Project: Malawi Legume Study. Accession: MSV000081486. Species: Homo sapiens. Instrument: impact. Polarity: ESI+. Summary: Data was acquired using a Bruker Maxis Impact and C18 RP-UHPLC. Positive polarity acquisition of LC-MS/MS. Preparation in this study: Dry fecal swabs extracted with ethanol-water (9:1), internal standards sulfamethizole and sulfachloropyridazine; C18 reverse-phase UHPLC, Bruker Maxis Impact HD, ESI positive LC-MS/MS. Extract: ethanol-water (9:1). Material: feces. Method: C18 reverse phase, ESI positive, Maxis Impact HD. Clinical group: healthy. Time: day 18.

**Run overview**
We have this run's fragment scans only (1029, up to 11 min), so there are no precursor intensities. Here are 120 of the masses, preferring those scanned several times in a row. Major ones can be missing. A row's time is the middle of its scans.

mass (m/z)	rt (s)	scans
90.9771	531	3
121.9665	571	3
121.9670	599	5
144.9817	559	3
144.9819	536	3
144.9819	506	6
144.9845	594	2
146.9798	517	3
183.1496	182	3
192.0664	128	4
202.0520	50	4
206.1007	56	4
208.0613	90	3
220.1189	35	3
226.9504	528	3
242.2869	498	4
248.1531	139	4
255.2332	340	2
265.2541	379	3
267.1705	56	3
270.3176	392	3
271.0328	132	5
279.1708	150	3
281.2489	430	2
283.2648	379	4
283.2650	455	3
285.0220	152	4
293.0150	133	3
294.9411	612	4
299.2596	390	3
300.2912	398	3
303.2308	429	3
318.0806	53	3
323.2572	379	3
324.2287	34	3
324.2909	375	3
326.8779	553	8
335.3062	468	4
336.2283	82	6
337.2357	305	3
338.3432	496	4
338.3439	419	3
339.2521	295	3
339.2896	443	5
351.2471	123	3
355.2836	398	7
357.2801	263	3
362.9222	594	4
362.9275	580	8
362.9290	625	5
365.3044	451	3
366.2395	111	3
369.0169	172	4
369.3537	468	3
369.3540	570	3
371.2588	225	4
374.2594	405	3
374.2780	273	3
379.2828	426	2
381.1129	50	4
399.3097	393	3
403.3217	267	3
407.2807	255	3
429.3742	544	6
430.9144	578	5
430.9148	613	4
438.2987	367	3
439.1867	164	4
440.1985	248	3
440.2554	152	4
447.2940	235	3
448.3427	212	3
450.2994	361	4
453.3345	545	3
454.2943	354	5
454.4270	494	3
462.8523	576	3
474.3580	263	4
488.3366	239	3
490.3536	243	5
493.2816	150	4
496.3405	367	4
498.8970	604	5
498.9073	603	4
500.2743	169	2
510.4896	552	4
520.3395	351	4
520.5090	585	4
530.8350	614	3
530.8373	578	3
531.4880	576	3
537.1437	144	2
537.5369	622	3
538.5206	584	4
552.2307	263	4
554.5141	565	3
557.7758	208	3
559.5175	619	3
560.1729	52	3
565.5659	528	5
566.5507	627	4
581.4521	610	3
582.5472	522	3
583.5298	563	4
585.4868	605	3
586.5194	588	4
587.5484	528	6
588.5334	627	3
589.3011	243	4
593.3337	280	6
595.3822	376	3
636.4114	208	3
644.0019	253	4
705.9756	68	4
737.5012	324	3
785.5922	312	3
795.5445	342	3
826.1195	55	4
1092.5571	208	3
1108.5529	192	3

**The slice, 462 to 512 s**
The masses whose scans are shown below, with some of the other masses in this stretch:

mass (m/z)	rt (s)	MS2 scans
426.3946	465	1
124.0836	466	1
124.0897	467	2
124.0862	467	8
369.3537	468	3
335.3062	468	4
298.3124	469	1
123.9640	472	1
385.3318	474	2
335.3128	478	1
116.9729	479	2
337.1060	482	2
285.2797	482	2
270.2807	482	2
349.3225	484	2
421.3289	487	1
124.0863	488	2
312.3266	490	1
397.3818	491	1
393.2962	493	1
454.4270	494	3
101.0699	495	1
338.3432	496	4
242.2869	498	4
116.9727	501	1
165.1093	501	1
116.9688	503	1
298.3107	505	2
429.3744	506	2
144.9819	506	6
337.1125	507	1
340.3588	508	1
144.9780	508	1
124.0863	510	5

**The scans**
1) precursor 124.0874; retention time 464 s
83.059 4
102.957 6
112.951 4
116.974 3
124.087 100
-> Tentative composition C6H10N3+. This scan alone may not settle the call.

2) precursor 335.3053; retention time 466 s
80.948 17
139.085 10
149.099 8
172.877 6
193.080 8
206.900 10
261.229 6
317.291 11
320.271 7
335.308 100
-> Tentative composition C21H39N2O+. This scan alone may not settle the call.

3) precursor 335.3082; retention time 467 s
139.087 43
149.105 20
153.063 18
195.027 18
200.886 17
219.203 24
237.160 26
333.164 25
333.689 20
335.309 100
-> Tentative composition C21H39N2O+. This scan alone may not settle the call. Much of the strong signal is not assigned to this ion.

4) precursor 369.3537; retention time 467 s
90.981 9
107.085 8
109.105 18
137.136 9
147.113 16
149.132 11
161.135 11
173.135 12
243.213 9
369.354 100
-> The ion is C27H45+. This scan alone may not settle the call.

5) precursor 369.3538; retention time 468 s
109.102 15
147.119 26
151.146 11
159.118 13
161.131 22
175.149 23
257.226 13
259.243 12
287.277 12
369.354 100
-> Tentative composition C27H45+.

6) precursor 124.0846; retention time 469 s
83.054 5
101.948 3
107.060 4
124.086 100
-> Tentative composition C4H11N3Na+. This scan alone may not settle the call.

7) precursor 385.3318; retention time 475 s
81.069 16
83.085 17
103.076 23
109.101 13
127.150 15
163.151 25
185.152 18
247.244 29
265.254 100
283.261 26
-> Tentatively the lipid MG 20:1 (C23H44O4, [M+H]+).
Fragment ions: 81.069: C6H9+ | 83.085: C6H11+ | 103.076: C5H11O2+ | 109.101: C8H13+ | 127.150: C9H19+ | 265.254: C18H33O+ loss of C5H12O3

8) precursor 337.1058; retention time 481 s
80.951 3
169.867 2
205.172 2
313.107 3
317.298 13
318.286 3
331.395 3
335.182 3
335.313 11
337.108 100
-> Tentative composition C18H18NaO5+. This scan alone may not settle the call.

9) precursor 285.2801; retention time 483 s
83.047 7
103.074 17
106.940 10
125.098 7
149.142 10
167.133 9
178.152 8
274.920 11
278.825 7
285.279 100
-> Tentative composition C18H37O2+.

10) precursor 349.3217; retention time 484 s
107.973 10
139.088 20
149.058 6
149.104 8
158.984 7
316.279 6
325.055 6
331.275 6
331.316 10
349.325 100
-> Tentative composition C22H41N2O+. This scan alone may not settle the call.

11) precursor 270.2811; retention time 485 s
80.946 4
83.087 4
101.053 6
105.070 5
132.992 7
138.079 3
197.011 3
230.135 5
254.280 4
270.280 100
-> Tentative composition C17H36NO+. This scan alone may not settle the call.

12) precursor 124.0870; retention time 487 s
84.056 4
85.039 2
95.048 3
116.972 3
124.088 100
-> Ion C6H10N3+, likely [M+H]+ of C6H9N3; structure open.
Fragment ions: 84.056: C3H6N3+ loss of C3H4 | 124.088: C6H10N3+ (precursor)

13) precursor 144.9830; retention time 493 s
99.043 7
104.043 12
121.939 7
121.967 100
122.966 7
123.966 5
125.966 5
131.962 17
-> Likely inorganic or metal-containing ion.

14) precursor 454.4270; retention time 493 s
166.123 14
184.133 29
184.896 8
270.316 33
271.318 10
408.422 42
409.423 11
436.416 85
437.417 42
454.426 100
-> The ion is C28H56NO3+. This scan alone may not settle the call.
Fragment ions: 166.123: C10H16NO+ | 184.133: C10H18NO2+ | 270.316: C18H40N+ loss of C10H16O3 | 408.422: C27H54NO+ loss of CH2O2 | 436.416: C28H54NO2+ loss of H2O | 454.426: C28H56NO3+ (precursor)
Possible structures for C28H55NO3 [M+H]+ (probability): 10-(octadecylamino)-10-oxodecanoic acid, CCCCCCCCCCCCCCCCCCNC(=O)CCCCCCCCC(=O)O 0.19 | not listed 0.81

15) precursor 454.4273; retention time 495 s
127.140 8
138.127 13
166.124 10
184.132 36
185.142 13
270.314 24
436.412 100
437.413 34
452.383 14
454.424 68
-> The ion is C28H56NO3+. This scan alone may not settle the call.

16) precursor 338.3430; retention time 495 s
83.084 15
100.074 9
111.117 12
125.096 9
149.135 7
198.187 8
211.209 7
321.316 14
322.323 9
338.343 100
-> Tentative composition C22H44NO+.

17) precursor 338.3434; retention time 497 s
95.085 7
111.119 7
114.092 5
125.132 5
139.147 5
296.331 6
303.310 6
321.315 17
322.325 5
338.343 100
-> Likely the lipid FA 22:1 amide (C22H43NO, [M+H]+).

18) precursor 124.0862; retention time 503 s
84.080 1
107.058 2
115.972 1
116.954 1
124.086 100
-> The ion is C6H10N3+. This scan alone may not settle the call.

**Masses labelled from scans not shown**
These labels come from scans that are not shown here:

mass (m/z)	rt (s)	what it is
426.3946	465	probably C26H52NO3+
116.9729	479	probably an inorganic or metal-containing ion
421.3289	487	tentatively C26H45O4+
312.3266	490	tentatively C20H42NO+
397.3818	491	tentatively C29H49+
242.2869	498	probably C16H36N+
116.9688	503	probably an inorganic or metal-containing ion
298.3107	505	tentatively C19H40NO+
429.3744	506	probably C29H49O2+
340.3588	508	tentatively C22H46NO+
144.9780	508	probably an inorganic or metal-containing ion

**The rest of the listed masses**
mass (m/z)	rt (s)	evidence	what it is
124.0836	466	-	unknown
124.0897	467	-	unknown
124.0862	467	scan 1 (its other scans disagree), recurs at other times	tentatively C6H10N3+ (perhaps background, or a peak's tail)
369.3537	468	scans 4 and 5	probably C27H45+
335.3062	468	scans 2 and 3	tentatively C21H39N2O+
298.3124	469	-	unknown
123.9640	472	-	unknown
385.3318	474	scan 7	tentatively MG 20:1, C23H44O4 [M+H]+
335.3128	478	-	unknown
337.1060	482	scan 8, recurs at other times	tentatively C18H18NaO5+ (perhaps background, or a peak's tail)
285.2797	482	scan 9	tentatively C18H37O2+
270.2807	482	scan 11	tentatively C17H36NO+
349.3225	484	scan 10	tentatively C22H41N2O+
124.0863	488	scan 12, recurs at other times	probably C6H9N3 [M+H]+ (perhaps background, or a peak's tail)
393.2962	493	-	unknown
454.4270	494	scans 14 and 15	probably C28H56NO3+
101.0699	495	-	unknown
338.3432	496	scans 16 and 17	likely FA 22:1 amide, C22H43NO [M+H]+, usually a lab contaminant
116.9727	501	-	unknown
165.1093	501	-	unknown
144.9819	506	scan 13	probably an inorganic or metal-containing ion
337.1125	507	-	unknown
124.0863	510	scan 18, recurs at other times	probably C6H10N3+ (perhaps background, or a peak's tail)